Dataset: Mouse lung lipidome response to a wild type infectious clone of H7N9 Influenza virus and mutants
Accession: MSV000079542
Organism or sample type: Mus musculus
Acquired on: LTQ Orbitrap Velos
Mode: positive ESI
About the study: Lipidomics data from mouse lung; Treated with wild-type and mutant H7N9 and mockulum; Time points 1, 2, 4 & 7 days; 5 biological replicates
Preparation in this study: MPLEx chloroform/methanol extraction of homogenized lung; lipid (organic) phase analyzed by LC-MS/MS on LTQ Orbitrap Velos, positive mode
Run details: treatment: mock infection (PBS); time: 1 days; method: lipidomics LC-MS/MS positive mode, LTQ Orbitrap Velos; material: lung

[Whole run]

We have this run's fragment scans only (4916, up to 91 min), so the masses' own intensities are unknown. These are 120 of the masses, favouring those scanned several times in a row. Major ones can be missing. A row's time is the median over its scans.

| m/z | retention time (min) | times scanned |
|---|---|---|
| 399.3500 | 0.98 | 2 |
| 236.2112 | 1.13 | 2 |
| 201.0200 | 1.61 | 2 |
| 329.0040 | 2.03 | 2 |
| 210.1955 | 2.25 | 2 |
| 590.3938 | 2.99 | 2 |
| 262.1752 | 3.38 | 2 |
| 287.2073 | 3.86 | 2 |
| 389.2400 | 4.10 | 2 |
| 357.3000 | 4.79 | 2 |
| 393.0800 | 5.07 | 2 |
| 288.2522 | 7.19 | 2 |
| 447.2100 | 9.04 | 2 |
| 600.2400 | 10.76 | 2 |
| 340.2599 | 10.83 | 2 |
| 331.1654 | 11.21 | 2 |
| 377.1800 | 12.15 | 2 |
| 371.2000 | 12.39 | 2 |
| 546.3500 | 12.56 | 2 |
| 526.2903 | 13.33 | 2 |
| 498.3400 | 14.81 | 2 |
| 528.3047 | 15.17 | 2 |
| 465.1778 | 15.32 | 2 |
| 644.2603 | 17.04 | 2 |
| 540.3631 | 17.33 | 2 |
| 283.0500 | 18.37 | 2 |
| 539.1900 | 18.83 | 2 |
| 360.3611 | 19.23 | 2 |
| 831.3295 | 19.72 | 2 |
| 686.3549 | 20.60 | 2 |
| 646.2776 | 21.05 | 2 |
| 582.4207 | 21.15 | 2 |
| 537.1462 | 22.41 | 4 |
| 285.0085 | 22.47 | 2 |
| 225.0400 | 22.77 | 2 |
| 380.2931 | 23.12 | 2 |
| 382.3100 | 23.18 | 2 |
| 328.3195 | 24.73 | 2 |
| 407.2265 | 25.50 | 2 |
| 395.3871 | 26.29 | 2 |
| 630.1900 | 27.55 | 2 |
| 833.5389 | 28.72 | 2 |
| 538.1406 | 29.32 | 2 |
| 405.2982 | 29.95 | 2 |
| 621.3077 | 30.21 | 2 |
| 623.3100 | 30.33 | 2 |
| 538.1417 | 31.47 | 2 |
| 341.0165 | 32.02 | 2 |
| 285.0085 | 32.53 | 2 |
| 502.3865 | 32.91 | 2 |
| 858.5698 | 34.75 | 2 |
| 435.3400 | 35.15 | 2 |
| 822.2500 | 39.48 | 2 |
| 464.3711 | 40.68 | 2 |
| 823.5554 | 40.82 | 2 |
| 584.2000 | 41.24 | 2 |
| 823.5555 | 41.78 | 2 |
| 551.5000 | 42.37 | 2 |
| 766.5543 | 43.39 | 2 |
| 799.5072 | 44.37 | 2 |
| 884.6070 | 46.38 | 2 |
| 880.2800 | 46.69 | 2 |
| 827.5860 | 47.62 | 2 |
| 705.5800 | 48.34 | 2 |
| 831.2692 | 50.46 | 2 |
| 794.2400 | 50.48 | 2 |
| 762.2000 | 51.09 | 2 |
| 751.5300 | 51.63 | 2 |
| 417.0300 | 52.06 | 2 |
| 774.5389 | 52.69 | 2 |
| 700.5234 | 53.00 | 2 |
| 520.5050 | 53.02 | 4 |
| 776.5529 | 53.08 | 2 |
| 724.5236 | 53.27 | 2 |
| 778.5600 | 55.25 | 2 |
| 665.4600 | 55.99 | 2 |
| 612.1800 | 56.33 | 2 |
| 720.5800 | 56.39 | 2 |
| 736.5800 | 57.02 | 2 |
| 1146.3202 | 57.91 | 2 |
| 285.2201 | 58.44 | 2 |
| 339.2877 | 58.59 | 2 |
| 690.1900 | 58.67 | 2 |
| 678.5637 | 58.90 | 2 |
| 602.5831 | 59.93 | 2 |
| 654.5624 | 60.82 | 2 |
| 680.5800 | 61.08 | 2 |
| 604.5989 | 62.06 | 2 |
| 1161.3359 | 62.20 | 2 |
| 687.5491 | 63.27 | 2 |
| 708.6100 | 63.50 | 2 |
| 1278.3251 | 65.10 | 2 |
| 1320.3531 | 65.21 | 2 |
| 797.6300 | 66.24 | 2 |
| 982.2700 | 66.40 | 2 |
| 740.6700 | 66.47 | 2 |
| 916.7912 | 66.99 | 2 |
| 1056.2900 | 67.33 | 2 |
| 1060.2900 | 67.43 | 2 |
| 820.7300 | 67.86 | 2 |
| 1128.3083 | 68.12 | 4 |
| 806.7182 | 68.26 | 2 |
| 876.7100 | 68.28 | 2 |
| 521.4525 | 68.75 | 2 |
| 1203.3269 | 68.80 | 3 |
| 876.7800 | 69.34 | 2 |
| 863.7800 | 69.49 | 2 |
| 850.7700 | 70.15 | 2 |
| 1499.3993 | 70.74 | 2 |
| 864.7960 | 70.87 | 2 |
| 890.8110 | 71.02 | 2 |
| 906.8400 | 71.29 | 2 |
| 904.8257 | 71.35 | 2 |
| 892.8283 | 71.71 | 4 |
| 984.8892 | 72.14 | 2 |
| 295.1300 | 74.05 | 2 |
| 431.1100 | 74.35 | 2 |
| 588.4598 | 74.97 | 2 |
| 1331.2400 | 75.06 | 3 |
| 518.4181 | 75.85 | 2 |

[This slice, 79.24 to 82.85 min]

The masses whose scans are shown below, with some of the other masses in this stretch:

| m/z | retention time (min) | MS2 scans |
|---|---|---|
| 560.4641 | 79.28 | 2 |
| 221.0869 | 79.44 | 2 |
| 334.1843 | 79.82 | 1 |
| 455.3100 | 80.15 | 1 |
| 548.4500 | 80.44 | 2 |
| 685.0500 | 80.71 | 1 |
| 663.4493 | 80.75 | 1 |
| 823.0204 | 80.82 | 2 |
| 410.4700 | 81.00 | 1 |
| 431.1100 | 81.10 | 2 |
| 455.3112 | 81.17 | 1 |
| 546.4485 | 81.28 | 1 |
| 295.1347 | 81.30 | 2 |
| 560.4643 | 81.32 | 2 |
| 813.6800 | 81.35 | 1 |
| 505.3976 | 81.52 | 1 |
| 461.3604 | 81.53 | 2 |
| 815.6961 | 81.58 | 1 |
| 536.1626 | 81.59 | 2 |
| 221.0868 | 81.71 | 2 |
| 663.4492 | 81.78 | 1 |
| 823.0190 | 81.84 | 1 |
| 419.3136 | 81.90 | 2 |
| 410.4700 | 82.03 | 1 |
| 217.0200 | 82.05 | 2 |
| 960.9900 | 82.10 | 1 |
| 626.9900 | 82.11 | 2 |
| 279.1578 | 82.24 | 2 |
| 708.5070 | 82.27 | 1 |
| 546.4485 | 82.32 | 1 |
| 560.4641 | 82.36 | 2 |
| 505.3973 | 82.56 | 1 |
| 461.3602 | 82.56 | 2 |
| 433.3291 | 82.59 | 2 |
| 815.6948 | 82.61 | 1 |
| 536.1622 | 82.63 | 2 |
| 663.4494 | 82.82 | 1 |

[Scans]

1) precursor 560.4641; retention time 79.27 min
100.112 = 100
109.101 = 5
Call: Composition C35H62NO4+; not identified further. Confidence 0.92.
Peaks:
- m/z 109.101 C8H13+
- m/z 100.112 C6H14N+

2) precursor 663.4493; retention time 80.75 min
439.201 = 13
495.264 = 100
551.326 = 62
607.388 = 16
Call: C42H63O4P, seen as [M+H]+. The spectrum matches Tris(2,4-di-tert-butylphenyl)phosphate, CC(C)(C)c1ccc(OP(=O)(Oc2ccc(C(C)(C)C)cc2C(C)(C)C)Oc2ccc(C(C)(C)C)cc2C(C)(C)C)c(C(C)(C)C)c1 (MSI level 2).
Peaks:
- m/z 607.388 C38H56O4P+ loss of C4H8
- m/z 551.326 C34H48O4P+
- m/z 495.264 C30H40O4P+
- m/z 439.201 C26H32O4P+

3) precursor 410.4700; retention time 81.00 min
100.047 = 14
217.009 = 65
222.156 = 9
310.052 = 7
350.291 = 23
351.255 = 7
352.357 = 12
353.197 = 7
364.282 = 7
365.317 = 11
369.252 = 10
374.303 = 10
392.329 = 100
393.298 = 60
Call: Ion formula probably C28H60N+. Some main peaks are unassigned, so the spectrum may be mixed.

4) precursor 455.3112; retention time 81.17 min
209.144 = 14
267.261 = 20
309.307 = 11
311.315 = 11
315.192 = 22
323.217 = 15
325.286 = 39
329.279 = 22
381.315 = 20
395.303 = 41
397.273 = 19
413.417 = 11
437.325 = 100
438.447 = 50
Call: Ion formula probably C27H44NaO4+. This scan alone may not settle the call.

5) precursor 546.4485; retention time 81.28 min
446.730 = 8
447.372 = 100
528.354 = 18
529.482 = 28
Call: Ion formula probably C34H60NO4+. This scan alone may not settle the call.

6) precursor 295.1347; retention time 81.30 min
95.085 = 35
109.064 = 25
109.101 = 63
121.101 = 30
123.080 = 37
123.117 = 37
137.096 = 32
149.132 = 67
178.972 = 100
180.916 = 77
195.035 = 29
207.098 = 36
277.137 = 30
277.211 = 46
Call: Fragments with one fitting formula: 149.132 C11H17+, 137.096 C9H13O+, 123.117 C9H15+, 121.101 C9H13+, 109.101 C8H13+, 109.064 C7H9O+, 95.085 C7H11+.

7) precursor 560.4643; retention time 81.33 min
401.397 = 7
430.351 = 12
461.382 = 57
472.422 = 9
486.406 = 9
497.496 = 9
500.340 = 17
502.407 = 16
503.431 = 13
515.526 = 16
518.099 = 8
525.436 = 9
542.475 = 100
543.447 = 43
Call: Ion formula probably C35H62NO4+. This scan alone may not settle the call.

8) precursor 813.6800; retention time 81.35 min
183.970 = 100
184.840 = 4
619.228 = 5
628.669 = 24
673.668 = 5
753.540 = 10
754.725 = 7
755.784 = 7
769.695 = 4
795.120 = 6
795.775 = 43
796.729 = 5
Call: Ion formula probably C47H94N2O6P+. This scan alone may not settle the call. Some main peaks are unassigned, so the spectrum may be mixed.

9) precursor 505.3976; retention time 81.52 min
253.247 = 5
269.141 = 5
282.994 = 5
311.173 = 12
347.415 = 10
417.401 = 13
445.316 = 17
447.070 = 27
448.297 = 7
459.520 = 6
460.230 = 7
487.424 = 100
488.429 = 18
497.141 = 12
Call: Ion formula probably C30H53N2O4+. This scan alone may not settle the call. Some main peaks are unassigned, so the spectrum may be mixed.

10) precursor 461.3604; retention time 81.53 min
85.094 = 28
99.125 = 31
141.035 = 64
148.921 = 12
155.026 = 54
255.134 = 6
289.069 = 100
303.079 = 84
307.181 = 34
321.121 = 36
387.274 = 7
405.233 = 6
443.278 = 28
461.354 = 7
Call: Composition C29H49O4+; not identified further. This scan alone may not settle the call. Some main peaks are unassigned, so the spectrum may be mixed.

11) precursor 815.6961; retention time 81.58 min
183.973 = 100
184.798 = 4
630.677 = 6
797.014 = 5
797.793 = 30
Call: Ion formula probably C47H96N2O6P+. Some main peaks are unassigned, so the spectrum may be mixed.

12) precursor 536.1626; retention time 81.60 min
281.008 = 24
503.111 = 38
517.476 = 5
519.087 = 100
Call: Reads as siloxane background ion. This scan alone may not settle the call. Confidence 0.93.

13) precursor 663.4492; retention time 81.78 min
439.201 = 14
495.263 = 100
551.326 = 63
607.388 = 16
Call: Level 2: Tris(2,4-di-tert-butylphenyl)phosphate | C42H63O4P | [M+H]+ | CC(C)(C)c1ccc(OP(=O)(Oc2ccc(C(C)(C)C)cc2C(C)(C)C)Oc2ccc(C(C)(C)C)cc2C(C)(C)C)c(C(C)(C)C)c1.
Peaks:
- m/z 607.388 C38H56O4P+ loss of C4H8
- m/z 551.326 C34H48O4P+
- m/z 495.263 C30H40O4P+
- m/z 439.201 C26H32O4P+

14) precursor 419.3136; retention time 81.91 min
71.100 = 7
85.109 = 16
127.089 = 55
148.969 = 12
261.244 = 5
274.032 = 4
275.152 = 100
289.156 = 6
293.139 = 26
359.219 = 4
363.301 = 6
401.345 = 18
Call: Ion formula probably C26H43O4+. This scan alone may not settle the call. Some main peaks are unassigned, so the spectrum may be mixed.

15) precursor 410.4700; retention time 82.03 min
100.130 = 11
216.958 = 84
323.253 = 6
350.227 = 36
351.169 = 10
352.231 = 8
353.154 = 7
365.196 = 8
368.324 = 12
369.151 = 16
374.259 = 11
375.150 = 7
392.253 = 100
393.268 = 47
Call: Ion formula probably C28H60N+.

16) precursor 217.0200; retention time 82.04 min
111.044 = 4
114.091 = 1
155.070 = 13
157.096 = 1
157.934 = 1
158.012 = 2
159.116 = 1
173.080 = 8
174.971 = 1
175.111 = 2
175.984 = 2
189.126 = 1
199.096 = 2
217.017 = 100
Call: Unknown.

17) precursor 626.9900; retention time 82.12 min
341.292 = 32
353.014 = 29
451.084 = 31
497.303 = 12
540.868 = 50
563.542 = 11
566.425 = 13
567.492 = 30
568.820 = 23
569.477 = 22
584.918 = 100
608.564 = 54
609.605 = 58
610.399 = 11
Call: Reads as inorganic or metal-containing ion. This scan alone may not settle the call. Confidence 0.78.

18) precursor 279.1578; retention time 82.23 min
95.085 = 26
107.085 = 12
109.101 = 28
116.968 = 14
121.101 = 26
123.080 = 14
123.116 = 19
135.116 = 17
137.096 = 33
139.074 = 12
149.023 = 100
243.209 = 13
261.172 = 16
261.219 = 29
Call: Ion C16H23O4+, likely [M+H]+ of C16H22O4; structure open. Confidence 0.70. Class: Benzene and substituted derivatives.
Peaks:
- m/z 149.023 C8H5O3+
- m/z 139.074 C8H11O2+
- m/z 137.096 C9H13O+
- m/z 135.116 C10H15+
- m/z 123.116 C9H15+
- m/z 123.080 C8H11O+
- m/z 121.101 C9H13+
- m/z 109.101 C8H13+
- m/z 107.085 C8H11+
- m/z 95.085 C7H11+

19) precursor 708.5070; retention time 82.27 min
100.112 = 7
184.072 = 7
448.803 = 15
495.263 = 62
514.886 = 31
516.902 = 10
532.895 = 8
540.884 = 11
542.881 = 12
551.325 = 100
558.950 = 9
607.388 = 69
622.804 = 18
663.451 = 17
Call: Mass differences fit C2H7N to 663.451. Fragments with one fitting formula: 100.112 C6H14N+.

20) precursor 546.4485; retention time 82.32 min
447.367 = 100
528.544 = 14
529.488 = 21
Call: Ion formula probably C34H60NO4+. This scan alone may not settle the call. Confidence 0.78.
Peaks:
- m/z 447.367 C28H49NO3+•

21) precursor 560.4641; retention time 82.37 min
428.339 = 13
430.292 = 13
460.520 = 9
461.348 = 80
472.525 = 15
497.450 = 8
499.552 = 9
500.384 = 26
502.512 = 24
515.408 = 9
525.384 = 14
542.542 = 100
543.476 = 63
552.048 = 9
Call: Ion formula probably C35H62NO4+. This scan alone may not settle the call. Some main peaks are unassigned, so the spectrum may be mixed.

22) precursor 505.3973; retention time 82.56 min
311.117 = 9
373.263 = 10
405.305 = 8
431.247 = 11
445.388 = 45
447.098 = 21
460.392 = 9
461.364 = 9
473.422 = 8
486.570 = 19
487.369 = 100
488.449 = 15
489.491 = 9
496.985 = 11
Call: Ion formula probably C30H53N2O4+. This scan alone may not settle the call.

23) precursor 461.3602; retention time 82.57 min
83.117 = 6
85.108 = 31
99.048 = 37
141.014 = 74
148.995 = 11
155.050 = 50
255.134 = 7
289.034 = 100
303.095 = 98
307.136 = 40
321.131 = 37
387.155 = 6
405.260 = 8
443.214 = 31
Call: Composition C29H49O4+; not identified further. This scan alone may not settle the call. Some main peaks are unassigned, so the spectrum may be mixed.

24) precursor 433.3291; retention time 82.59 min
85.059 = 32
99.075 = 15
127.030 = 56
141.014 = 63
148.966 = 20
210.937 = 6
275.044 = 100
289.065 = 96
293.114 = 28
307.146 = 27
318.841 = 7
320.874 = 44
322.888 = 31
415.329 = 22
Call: Ion formula probably C27H45O4+. This scan alone may not settle the call. Some main peaks are unassigned, so the spectrum may be mixed.

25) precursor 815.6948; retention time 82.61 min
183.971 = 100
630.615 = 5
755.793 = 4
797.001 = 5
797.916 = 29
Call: Ion formula probably C47H96N2O6P+. Some main peaks are unassigned, so the spectrum may be mixed.

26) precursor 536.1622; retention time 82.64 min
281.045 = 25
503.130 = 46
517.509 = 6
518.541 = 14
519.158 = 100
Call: Reads as siloxane background ion. This scan alone may not settle the call. Confidence 0.93.

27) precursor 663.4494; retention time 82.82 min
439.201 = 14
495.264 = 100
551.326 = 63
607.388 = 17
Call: Putatively Tris(2,4-di-tert-butylphenyl)phosphate (C42H63O4P, [M+H]+): CC(C)(C)c1ccc(OP(=O)(Oc2ccc(C(C)(C)C)cc2C(C)(C)C)Oc2ccc(C(C)(C)C)cc2C(C)(C)C)c(C(C)(C)C)c1.
Peaks:
- m/z 607.388 C38H56O4P+ loss of C4H8
- m/z 551.326 C34H48O4P+
- m/z 495.264 C30H40O4P+
- m/z 439.201 C26H32O4P+

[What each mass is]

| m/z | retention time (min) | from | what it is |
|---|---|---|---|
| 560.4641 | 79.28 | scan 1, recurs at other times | C35H62NO4+ (perhaps background, or a peak's tail) |
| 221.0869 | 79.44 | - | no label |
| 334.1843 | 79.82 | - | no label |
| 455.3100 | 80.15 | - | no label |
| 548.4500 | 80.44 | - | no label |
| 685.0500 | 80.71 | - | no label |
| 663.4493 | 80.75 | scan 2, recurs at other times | putatively Tris(2,4-di-tert-butylphenyl)phosphate, C42H63O4P [M+H]+, usually a lab contaminant (perhaps background, or a peak's tail) |
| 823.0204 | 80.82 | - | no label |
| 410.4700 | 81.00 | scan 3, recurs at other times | tentatively C28H60N+ (the spectrum may be mixed) (perhaps background, or a peak's tail) |
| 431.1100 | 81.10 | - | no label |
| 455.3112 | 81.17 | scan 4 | tentatively C27H44NaO4+ |
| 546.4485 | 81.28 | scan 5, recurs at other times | tentatively C34H60NO4+ (perhaps background, or a peak's tail) |
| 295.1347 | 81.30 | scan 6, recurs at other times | no label (perhaps background, or a peak's tail) |
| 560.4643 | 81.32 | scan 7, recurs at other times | tentatively C35H62NO4+ (perhaps background, or a peak's tail) |
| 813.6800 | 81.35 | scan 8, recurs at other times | tentatively C47H94N2O6P+ (the spectrum may be mixed) (perhaps background, or a peak's tail) |
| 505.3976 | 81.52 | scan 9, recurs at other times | tentatively C30H53N2O4+ (the spectrum may be mixed) (perhaps background, or a peak's tail) |
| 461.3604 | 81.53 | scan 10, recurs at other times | probably C29H49O4+ (the spectrum may be mixed) (perhaps background, or a peak's tail) |
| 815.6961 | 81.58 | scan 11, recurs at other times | tentatively C47H96N2O6P+ (the spectrum may be mixed) (perhaps background, or a peak's tail) |
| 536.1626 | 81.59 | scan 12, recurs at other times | probably a siloxane background ion (perhaps background, or a peak's tail) |
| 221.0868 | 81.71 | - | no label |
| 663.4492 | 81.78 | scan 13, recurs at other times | putatively Tris(2,4-di-tert-butylphenyl)phosphate, C42H63O4P [M+H]+, usually a lab contaminant (perhaps background, or a peak's tail) |
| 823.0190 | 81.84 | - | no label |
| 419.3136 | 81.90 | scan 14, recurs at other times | tentatively C26H43O4+ (the spectrum may be mixed) (perhaps background, or a peak's tail) |
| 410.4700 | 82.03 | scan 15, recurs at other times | tentatively C28H60N+ (perhaps background, or a peak's tail) |
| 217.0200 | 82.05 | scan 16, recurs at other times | no label (perhaps background, or a peak's tail) |
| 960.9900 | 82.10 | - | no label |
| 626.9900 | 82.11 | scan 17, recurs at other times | probably an inorganic or metal-containing ion (perhaps background, or a peak's tail) |
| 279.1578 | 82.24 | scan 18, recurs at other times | probably C16H22O4 [M+H]+ (perhaps background, or a peak's tail) |
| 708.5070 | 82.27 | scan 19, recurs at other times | no label (perhaps background, or a peak's tail) |
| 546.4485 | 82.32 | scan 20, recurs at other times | tentatively C34H60NO4+ (perhaps background, or a peak's tail) |
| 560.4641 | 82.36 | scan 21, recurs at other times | tentatively C35H62NO4+ (the spectrum may be mixed) (perhaps background, or a peak's tail) |
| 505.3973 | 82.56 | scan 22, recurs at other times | tentatively C30H53N2O4+ (perhaps background, or a peak's tail) |
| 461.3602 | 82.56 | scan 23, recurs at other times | probably C29H49O4+ (the spectrum may be mixed) (perhaps background, or a peak's tail) |
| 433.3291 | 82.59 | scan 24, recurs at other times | tentatively C27H45O4+ (the spectrum may be mixed) (perhaps background, or a peak's tail) |
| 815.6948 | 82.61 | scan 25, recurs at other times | tentatively C47H96N2O6P+ (the spectrum may be mixed) (perhaps background, or a peak's tail) |
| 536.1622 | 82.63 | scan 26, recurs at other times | probably a siloxane background ion (perhaps background, or a peak's tail) |
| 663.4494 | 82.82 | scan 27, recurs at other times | putatively Tris(2,4-di-tert-butylphenyl)phosphate, C42H63O4P [M+H]+, usually a lab contaminant (perhaps background, or a peak's tail) |